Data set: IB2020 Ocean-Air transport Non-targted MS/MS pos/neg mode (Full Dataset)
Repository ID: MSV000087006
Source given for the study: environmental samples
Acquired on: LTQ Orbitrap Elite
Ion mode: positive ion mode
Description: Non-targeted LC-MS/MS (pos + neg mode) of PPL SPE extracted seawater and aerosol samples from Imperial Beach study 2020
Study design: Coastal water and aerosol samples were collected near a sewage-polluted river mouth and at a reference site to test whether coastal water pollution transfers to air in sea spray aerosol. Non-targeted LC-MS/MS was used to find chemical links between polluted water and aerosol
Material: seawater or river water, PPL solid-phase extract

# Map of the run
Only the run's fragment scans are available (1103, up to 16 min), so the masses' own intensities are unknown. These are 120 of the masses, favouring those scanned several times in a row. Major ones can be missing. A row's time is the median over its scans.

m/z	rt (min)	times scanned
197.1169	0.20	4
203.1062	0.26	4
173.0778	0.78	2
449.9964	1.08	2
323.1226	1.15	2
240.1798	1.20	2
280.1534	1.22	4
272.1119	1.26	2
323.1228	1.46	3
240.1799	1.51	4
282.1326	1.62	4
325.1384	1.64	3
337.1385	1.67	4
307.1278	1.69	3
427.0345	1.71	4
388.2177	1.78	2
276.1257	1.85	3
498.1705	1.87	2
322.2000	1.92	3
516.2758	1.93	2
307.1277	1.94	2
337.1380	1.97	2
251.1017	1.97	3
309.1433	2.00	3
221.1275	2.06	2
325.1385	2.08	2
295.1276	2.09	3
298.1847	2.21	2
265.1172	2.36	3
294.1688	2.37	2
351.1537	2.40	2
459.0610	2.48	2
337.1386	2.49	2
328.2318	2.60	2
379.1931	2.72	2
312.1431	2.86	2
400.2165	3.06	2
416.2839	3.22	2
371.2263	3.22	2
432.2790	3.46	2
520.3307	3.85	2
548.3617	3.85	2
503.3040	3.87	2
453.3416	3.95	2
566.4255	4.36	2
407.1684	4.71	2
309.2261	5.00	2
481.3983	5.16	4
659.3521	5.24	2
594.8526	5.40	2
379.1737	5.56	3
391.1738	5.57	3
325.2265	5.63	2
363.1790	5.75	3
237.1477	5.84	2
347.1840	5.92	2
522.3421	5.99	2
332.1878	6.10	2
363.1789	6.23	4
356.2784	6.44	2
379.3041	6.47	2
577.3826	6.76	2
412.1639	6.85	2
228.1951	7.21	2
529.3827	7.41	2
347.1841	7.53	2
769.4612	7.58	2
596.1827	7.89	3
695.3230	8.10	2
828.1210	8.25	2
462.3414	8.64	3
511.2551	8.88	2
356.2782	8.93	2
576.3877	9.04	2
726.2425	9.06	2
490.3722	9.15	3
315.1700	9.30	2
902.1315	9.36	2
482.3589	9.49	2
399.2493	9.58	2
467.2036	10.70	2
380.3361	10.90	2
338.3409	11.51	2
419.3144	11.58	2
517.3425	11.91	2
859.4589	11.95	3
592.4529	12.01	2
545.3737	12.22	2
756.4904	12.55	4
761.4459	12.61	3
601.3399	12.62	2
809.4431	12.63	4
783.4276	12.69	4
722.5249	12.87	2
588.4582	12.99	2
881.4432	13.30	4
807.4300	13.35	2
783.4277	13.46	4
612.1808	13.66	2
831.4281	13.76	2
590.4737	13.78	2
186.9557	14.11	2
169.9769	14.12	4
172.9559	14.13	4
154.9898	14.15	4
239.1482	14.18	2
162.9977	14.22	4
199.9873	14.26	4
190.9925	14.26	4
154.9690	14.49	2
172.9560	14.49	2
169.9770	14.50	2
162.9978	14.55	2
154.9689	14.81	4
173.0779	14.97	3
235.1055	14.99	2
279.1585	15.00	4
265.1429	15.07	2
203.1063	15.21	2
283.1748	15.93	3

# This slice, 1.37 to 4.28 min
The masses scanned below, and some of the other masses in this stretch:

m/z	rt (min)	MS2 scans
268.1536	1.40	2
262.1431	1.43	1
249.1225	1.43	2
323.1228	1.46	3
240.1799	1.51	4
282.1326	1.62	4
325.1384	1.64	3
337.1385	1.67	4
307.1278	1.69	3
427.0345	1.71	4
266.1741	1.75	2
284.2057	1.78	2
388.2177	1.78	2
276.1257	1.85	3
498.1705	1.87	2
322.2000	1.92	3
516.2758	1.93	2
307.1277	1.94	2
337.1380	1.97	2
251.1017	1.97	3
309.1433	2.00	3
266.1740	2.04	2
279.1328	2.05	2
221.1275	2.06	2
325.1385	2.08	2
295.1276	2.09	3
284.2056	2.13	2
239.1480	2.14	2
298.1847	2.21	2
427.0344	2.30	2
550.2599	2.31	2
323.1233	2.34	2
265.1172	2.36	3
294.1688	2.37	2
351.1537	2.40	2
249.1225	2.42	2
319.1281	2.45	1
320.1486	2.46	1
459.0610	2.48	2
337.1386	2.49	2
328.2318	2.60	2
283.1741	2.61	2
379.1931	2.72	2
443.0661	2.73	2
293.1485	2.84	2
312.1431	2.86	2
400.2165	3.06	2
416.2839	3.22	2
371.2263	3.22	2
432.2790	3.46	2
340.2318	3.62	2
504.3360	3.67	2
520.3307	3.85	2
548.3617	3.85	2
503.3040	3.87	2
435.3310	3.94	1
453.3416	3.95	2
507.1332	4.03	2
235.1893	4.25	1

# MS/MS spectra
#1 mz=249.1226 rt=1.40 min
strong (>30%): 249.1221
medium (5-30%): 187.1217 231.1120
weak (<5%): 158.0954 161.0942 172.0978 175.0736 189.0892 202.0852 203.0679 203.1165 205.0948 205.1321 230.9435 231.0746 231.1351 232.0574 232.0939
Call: Ion C13H17N2O3+, likely [M+H]+ of C13H16N2O3; structure open.
Peaks:
- 249.1221 C13H17N2O3+ (precursor)
- 231.1120 C13H15N2O2+ (H2O lost)
- 205.1321 C12H17N2O+ (CO2 lost)
- 203.1165 C12H15N2O+ (CH2O2 lost)
- 202.0852 C12H12NO2+ (CH5NO lost)
- 189.0892 C12H13O2+ (CH4N2O lost)
- 187.1217 C12H15N2+ (CH2O3 lost)
- 175.0736 C11H11O2+ (C2H6N2O lost)
- 161.0942 C11H13O+ (C2H4N2O2 lost)
- 158.0954 C11H12N+ (C2H5NO3 lost)

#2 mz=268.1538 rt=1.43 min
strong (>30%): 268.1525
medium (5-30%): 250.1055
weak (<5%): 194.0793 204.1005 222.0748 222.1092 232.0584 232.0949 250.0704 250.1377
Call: Ion formula probably C14H22NO4+. This spectrum alone may not be enough to confirm it.

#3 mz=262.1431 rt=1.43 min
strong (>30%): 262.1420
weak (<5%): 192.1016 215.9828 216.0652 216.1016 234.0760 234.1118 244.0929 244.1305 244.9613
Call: Probably not a sample metabolite as such: calcium adduct ion, CaC9H24N3O3+.

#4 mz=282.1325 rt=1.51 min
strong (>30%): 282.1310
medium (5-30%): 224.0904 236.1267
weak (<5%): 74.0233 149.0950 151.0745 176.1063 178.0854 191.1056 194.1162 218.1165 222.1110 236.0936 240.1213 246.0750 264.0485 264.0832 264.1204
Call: Ion C14H20NO5+, likely [M+H]+ of C14H19NO5; structure open. Likely class: Carboxylic acids and derivatives.
Peaks:
- 282.1310 C14H20NO5+ (precursor)
- 264.1204 C14H18NO4+ (H2O lost)
- 240.1213 C12H18NO4+ (C2H2O lost)
- 236.1267 C13H18NO3+ (CH2O2 lost)
- 224.0904 C11H14NO4+ (C3H6O lost)
- 222.1110 C12H16NO3+ (C2H4O2 lost)
- 218.1165 C13H16NO2+ (CH2O2 + H2O lost)
- 194.1162 C11H16NO2+ (C3H4O3 lost)
- 191.1056 C12H15O2+ (C2H5NO3 lost)
- 178.0854 C10H12NO2+
- 176.1063 C11H14NO+
- 151.0745 C9H11O2+
- 149.0950 C10H13O+
- 74.0233 C2H4NO2+

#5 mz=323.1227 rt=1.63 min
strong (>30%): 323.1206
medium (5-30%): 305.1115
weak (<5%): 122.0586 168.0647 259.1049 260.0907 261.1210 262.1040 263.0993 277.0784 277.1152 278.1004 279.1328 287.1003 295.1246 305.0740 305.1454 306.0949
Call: The ion is C15H19N2O6+.
Peaks:
- 323.1206 C15H19N2O6+ (precursor)
- 306.0949 C15H16NO6+ (NH3 lost)
- 305.1115 C15H17N2O5+ (H2O lost)
- 287.1003 C15H15N2O4+ (2 H2O lost)
- 279.1328 C14H19N2O4+ (CO2 lost)
- 278.1004 C14H16NO5+ (CH3NO lost)
- 261.1210 C14H17N2O3+ (CH2O3 lost)
- 260.0907 C14H14NO4+ (CH5NO2 lost)
- 168.0647 C8H10NO3+
- 122.0586 C7H8NO+

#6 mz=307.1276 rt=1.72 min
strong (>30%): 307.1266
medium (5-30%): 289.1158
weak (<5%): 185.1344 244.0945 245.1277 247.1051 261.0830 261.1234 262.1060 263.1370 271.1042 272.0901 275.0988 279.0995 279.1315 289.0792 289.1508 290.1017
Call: The ion is C15H19N2O5+.
Peaks:
- 307.1266 C15H19N2O5+ (precursor)
- 289.1158 C15H17N2O4+ (H2O lost)
- 279.1315 C14H19N2O4+ (CO lost)
- 272.0901 C15H14NO4+ (H2O + NH3 lost)
- 263.1370 C14H19N2O3+ (CO2 lost)
- 262.1060 C14H16NO4+ (CH3NO lost)
- 245.1277 C14H17N2O2+ (CH2O3 lost)
- 244.0945 C14H14NO3+ (CH5NO2 lost)

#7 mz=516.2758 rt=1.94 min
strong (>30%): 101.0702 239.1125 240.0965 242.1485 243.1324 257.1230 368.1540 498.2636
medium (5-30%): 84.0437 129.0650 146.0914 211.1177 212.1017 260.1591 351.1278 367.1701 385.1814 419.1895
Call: Ion C21H38N7O8+, likely [M+H]+ of C21H37N7O8; structure open. Likely class: Polypeptides.
Chance of each structure for C21H37N7O8 [M+H]+:
- 0.07 CC(C)CC(NC(=O)C(CCC(N)=O)NC(=O)C(CCC(N)=O)NC(=O)C(N)CCC(N)=O)C(=O)O (in silico)
- 0.05 CCC(C)C(NC(=O)C(CCC(N)=O)NC(=O)C(CCC(N)=O)NC(=O)C(N)CCC(N)=O)C(=O)O (in silico)
- 0.88 none of these
Peaks:
- 498.2636 C21H36N7O7+ (H2O lost)
- 419.1895 C20H27N4O6+
- 385.1814 C15H25N6O6+
- 368.1540 C15H22N5O6+
- 367.1701 C15H23N6O5+
- 260.1591 C11H22N3O4+
- 257.1230 C10H17N4O4+
- 243.1324 C11H19N2O4+
- 242.1485 C11H20N3O3+
- 240.0965 C10H14N3O4+
- 239.1125 C10H15N4O3+
- 212.1017 C9H14N3O3+
- 211.1177 C9H15N4O2+
- 146.0914 C5H12N3O2+
- 129.0650 C5H9N2O2+
- 101.0702 C4H9N2O+
- 84.0437 C4H6NO+

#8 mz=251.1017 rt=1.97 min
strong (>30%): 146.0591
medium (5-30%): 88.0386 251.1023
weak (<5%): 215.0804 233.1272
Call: Ion C12H15N2O4+, likely [M+H]+ of C12H14N2O4; structure open.
Chance of each structure for C12H14N2O4 [M+H]+:
- 0.10 COC(=O)C(N)CC1(O)C(=O)Nc2ccccc21 (in silico)
- 0.90 none of these
Peaks:
- 251.1023 C12H15N2O4+ (precursor)
- 215.0804 C12H11N2O2+ (2 H2O lost)
- 146.0591 C9H8NO+
- 88.0386 C3H6NO2+

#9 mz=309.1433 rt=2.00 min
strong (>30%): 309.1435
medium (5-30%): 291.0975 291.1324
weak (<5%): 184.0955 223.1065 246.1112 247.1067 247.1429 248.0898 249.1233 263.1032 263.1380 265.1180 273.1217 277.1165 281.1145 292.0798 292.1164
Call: The ion is C15H21N2O5+.
Peaks:
- 309.1435 C15H21N2O5+ (precursor)
- 292.1164 C15H18NO5+ (NH3 lost)
- 291.1324 C15H19N2O4+ (H2O lost)
- 277.1165 C14H17N2O4+ (CH4O lost)
- 273.1217 C15H17N2O3+ (2 H2O lost)
- 263.1380 C14H19N2O3+ (CH2O2 lost)
- 248.0898 C13H14NO4+ (C2H7NO lost)
- 247.1429 C14H19N2O2+ (CH2O3 lost)
- 247.1067 C13H15N2O3+ (C2H6O2 lost)
- 246.1112 C14H16NO3+ (CH5NO2 lost)
- 223.1065 C11H15N2O3+ (C4H6O2 lost)
- 184.0955 C9H14NO3+

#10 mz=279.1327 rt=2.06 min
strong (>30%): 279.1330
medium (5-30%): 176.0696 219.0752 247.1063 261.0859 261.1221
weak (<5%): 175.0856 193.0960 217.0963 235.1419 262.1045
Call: Ion formula probably C14H19N2O4+.
Peaks:
- 279.1330 C14H19N2O4+ (precursor)
- 261.1221 C14H17N2O3+ (H2O lost)
- 247.1063 C13H15N2O3+ (CH4O lost)
- 235.1419 C13H19N2O2+ (CO2 lost)
- 219.0752 C11H11N2O3+ (C3H8O lost)
- 217.0963 C12H13N2O2+ (C2H6O2 lost)
- 193.0960 C10H13N2O2+ (C4H6O2 lost)
- 176.0696 C10H10NO2+
- 175.0856 C10H11N2O+

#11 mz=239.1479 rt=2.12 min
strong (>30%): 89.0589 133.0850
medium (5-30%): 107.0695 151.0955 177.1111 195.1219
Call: The ion is C10H23O6+. Likely class: Organooxygen compounds.
Peaks:
- 195.1219 C8H19O5+ (C2H4O lost)
- 177.1111 C8H17O4+ (C2H6O2 lost)
- 151.0955 C6H15O4+ (C4H8O2 lost)
- 133.0850 C6H13O3+
- 107.0695 C4H11O3+
- 89.0589 C4H9O2+

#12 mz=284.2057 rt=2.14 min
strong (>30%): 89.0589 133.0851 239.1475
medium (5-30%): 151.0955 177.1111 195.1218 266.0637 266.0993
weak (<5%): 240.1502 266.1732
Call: Ion C12H30NO6+, likely [M+NH4]+ of C12H26O6; structure open. Likely class: Organooxygen compounds.
Chance of each structure for C12H26O6 [M+NH4]+:
- 0.41 3,6,9,12,15-Pentaoxaheptadecan-1-ol, CCOCCOCCOCCOCCOCCO
- 0.59 none of these
Peaks:
- 239.1475 C10H23O6+ (C2H7N lost)
- 195.1218 C8H19O5+ (C4H11NO lost)
- 151.0955 C6H15O4+
- 133.0851 C6H13O3+
- 89.0589 C4H9O2+

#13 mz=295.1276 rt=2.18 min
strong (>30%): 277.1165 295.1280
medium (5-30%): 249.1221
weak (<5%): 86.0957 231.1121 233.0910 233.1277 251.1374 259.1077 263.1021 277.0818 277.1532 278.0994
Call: The ion is C14H19N2O5+.
Peaks:
- 295.1280 C14H19N2O5+ (precursor)
- 277.1165 C14H17N2O4+ (H2O lost)
- 251.1374 C13H19N2O3+ (CO2 lost)
- 249.1221 C13H17N2O3+ (CH2O2 lost)
- 233.1277 C13H17N2O2+ (CH2O3 lost)
- 233.0910 C12H13N2O3+ (C2H6O2 lost)
- 231.1121 C13H15N2O2+ (CH2O2 + H2O lost)
- 86.0957 C5H12N+

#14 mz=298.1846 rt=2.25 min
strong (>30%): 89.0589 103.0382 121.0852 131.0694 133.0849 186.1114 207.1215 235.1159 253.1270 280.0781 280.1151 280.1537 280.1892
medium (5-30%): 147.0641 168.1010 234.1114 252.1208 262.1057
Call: The ion is C12H28NO7+.
Peaks:
- 253.1270 C10H21O7+ (C2H7N lost)
- 235.1159 C10H19O6+
- 207.1215 C9H19O5+ (C3H9NO2 lost)
- 186.1114 C9H16NO3+
- 168.1010 C9H14NO2+
- 147.0641 C6H11O4+
- 133.0849 C6H13O3+
- 131.0694 C6H11O3+
- 121.0852 C5H13O3+
- 103.0382 C4H7O3+
- 89.0589 C4H9O2+

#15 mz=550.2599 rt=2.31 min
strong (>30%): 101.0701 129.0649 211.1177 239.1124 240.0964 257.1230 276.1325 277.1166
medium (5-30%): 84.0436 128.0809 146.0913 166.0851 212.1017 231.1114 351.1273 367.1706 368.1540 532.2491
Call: Ion C24H36N7O8+, likely [M+H]+ of C24H35N7O8; structure open.
Chance of each structure for C24H35N7O8 [M+H]+:
- 0.17 NC(=O)CCC(N)C(=O)NC(CCC(N)=O)C(=O)NC(CCC(N)=O)C(=O)NC(Cc1ccccc1)C(=O)O (in silico)
- 0.03 CC(NC(=O)CN)C(=O)NC(CCC(N)=O)C(=O)NC(CCC(N)=O)C(=O)NC(Cc1ccccc1)C(=O)O (in silico)
- 0.80 none of these
Peaks:
- 532.2491 C24H34N7O7+ (H2O lost)
- 368.1540 C15H22N5O6+
- 367.1706 C15H23N6O5+
- 351.1273 C15H19N4O6+
- 277.1166 C14H17N2O4+
- 276.1325 C14H18N3O3+
- 257.1230 C10H17N4O4+
- 240.0964 C10H14N3O4+
- 239.1124 C10H15N4O3+
- 231.1114 C13H15N2O2+
- 212.1017 C9H14N3O3+
- 211.1177 C9H15N4O2+
- 166.0851 C9H12NO2+
- 146.0913 C5H12N3O2+
- 129.0649 C5H9N2O2+
- 128.0809 C5H10N3O+
- 101.0701 C4H9N2O+
- 84.0436 C4H6NO+

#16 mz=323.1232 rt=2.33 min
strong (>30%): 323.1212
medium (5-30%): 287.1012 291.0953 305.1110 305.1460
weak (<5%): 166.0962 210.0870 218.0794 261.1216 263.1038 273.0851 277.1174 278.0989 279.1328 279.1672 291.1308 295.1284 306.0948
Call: The ion is C15H19N2O6+.
Peaks:
- 323.1212 C15H19N2O6+ (precursor)
- 306.0948 C15H16NO6+ (NH3 lost)
- 305.1110 C15H17N2O5+ (H2O lost)
- 291.0953 C14H15N2O5+ (CH4O lost)
- 287.1012 C15H15N2O4+ (2 H2O lost)
- 279.1328 C14H19N2O4+ (CO2 lost)
- 277.1174 C14H17N2O4+ (CH2O2 lost)
- 273.0851 C14H13N2O4+
- 261.1216 C14H17N2O3+ (CH2O3 lost)
- 218.0794 C12H12NO3+

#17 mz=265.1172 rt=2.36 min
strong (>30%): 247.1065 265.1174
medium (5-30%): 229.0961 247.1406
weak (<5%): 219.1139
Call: Ion C13H17N2O4+, likely [M+H]+ of C13H16N2O4; structure open.
Peaks:
- 265.1174 C13H17N2O4+ (precursor)
- 247.1065 C13H15N2O3+ (H2O lost)
- 229.0961 C13H13N2O2+ (2 H2O lost)

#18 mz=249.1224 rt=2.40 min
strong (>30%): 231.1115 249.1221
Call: The ion is C13H17N2O3+.
Peaks:
- 249.1221 C13H17N2O3+ (precursor)
- 231.1115 C13H15N2O2+ (H2O lost)

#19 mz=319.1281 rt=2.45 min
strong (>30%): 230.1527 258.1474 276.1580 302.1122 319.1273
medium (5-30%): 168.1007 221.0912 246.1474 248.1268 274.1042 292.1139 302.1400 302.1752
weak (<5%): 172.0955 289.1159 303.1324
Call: Likely metal adduct ion.

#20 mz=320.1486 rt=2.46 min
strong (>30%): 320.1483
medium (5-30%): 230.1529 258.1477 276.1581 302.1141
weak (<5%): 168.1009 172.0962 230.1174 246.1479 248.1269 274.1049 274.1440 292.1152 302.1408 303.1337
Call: The ion is C17H22NO5+.
Peaks:
- 320.1483 C17H22NO5+ (precursor)
- 292.1152 C15H18NO5+ (C2H4 lost)
- 276.1581 C16H22NO3+ (CO2 lost)
- 274.1049 C15H16NO4+ (C2H6O lost)
- 258.1477 C16H20NO2+ (CH2O3 lost)
- 248.1269 C14H18NO3+ (C3H4O2 lost)
- 246.1479 C15H20NO2+ (C2H2O3 lost)
- 230.1529 C15H20NO+ (C2H2O4 lost)
- 172.0962 C8H14NO3+
- 168.1009 C9H14NO2+

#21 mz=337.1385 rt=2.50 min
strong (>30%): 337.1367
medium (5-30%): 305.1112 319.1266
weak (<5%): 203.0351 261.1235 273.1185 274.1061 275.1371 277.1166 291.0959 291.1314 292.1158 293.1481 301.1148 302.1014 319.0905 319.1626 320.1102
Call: Ion formula probably C16H21N2O6+.
Peaks:
- 337.1367 C16H21N2O6+ (precursor)
- 320.1102 C16H18NO6+ (NH3 lost)
- 319.1266 C16H19N2O5+ (H2O lost)
- 305.1112 C15H17N2O5+ (CH4O lost)
- 293.1481 C15H21N2O4+ (CO2 lost)
- 292.1158 C15H18NO5+ (CH3NO lost)
- 291.1314 C15H19N2O4+ (CH2O2 lost)
- 291.0959 C14H15N2O5+ (C2H6O lost)
- 277.1166 C14H17N2O4+ (C2H4O2 lost)
- 275.1371 C15H19N2O3+ (CH2O3 lost)
- 274.1061 C15H16NO4+ (CH5NO2 lost)

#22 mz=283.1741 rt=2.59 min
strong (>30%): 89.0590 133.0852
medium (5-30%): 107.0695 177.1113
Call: Hexaethylene glycol, C12H26O7, [M+H]+, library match (level 2). SMILES OCCOCCOCCOCCOCCOCCO No standard was run, so an isomer is possible.
Peaks:
- 177.1113 C8H17O4+ from *CCOCCOCCOCCO
- 133.0852 C6H13O3+ from *CCOCCOCCO
- 89.0590 C4H9O2+ from *CCOCCO

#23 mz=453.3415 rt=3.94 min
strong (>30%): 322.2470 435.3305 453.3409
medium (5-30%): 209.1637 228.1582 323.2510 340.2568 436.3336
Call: Tentatively O=C1CCCCCNC(=O)CCCCCNC(=O)CCCCCNC(=O)CCCCCN1 (C24H44N4O4, [M+H]+). Likely class: Lactams.
Chance of each structure for C24H44N4O4 [M+H]+:
- 0.65 O=C1CCCCCNC(=O)CCCCCNC(=O)CCCCCNC(=O)CCCCCN1
- 0.35 none of these
Peaks:
- 453.3409 C24H45N4O4+ (precursor)
- 435.3305 C24H43N4O3+ (H2O lost)
- 340.2568 C18H34N3O3+
- 322.2470 C18H32N3O2+
- 228.1582 C12H22NO3+
- 209.1637 C12H21N2O+

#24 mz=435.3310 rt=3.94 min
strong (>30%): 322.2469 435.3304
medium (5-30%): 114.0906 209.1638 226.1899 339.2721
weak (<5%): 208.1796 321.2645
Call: Comes out with scan 23, and together they fit one molecule, C24H44N4O4, as [M+H]+ there and [M+H-H2O]+ here. The ion is then C24H43N4O3+.
Peaks:
- 435.3304 C24H43N4O3+ (precursor)
- 322.2469 C18H32N3O2+
- 226.1899 C12H24N3O+
- 209.1638 C12H21N2O+
- 208.1796 C12H22N3+
- 114.0906 C6H12NO+

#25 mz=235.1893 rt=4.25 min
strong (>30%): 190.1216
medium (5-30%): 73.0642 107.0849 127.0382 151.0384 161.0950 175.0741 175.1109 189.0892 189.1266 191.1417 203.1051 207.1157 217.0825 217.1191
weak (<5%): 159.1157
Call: Small ions: 73.0642 C4H9O+.

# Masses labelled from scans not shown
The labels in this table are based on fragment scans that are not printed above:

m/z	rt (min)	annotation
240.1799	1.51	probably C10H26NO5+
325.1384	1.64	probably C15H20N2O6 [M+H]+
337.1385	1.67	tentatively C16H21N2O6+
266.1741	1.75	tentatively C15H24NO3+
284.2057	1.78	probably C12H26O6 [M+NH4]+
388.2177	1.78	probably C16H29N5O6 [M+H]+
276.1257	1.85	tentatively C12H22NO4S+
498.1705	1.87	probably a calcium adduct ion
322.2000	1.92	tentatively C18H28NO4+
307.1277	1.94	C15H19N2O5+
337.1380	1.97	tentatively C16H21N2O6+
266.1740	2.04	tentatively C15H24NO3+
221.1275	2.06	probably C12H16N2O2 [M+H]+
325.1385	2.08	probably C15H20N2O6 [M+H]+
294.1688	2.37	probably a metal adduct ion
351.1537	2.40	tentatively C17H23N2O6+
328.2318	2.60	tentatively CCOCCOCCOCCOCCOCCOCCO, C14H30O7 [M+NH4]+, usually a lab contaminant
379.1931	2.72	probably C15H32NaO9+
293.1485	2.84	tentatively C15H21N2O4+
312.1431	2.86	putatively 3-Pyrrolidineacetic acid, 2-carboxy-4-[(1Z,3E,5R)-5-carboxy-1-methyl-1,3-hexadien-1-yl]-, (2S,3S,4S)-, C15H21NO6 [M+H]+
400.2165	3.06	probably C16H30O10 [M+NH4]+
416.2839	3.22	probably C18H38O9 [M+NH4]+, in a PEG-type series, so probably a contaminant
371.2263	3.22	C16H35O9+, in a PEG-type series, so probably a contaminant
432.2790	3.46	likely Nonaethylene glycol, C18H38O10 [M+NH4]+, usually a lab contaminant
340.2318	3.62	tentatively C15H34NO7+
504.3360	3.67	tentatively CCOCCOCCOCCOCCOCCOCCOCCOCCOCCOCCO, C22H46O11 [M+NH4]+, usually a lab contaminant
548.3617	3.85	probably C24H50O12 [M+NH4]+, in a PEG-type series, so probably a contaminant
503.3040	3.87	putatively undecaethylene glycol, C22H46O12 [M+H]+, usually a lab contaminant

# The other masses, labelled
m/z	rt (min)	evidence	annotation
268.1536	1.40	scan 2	tentatively C14H22NO4+
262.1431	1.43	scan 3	probably a calcium adduct ion
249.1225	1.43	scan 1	probably C13H16N2O3 [M+H]+
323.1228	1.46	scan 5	C15H19N2O6+
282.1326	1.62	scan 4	probably C14H19NO5 [M+H]+
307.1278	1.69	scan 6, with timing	probably [M+H-H2O]+ of the molecule that gives 325.1384 (C15H20N2O6)
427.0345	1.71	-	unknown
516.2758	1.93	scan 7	probably C21H37N7O8 [M+H]+
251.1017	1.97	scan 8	probably C12H14N2O4 [M+H]+
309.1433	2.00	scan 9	C15H21N2O5+
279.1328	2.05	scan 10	tentatively C14H19N2O4+
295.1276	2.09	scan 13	C14H19N2O5+
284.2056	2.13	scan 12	probably C12H26O6 [M+NH4]+, in a PEG-type series, so probably a contaminant
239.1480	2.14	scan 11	C10H23O6+, in a PEG-type series, so probably a contaminant
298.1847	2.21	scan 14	C12H28NO7+, in a PEG-type series, so probably a contaminant
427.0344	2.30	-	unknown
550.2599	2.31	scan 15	probably C24H35N7O8 [M+H]+
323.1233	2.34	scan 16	C15H19N2O6+
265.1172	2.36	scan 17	probably C13H16N2O4 [M+H]+
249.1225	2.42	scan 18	C13H17N2O3+
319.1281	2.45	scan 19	probably a metal adduct ion
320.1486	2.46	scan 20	C17H22NO5+
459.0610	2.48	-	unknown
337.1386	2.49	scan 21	tentatively C16H21N2O6+
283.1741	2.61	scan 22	putatively Hexaethylene glycol, C12H26O7 [M+H]+, usually a lab contaminant
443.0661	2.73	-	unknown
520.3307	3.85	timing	probably [M+NH4]+ of the molecule that gives 503.3040 (putatively undecaethylene glycol), usually a lab contaminant
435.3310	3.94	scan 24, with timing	probably [M+H-H2O]+ of the molecule that gives 453.3416 (tentatively O=C1CCCCCNC(=O)CCCCCNC(=O)CCCCCNC(=O)CCCCCN1), usually a lab contaminant
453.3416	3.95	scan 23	tentatively O=C1CCCCCNC(=O)CCCCCNC(=O)CCCCCNC(=O)CCCCCN1, C24H44N4O4 [M+H]+, usually a lab contaminant
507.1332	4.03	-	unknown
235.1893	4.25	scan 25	unknown

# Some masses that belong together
- At 1.64 min, 2 masses probably come from one molecule, C15H20N2O6: 325.1384 [M+H]+ and 307.1278 [M+H-H2O]+.
- At 3.87 min, 2 masses probably come from one molecule, putatively undecaethylene glycol (C22H46O12), usually a lab contaminant: 503.3040 [M+H]+ and 520.3307 [M+NH4]+.
- At 3.95 min, 2 masses probably come from one molecule, tentatively O=C1CCCCCNC(=O)CCCCCNC(=O)CCCCCNC(=O)CCCCCN1 (C24H44N4O4), usually a lab contaminant: 453.3416 [M+H]+ and 435.3310 [M+H-H2O]+.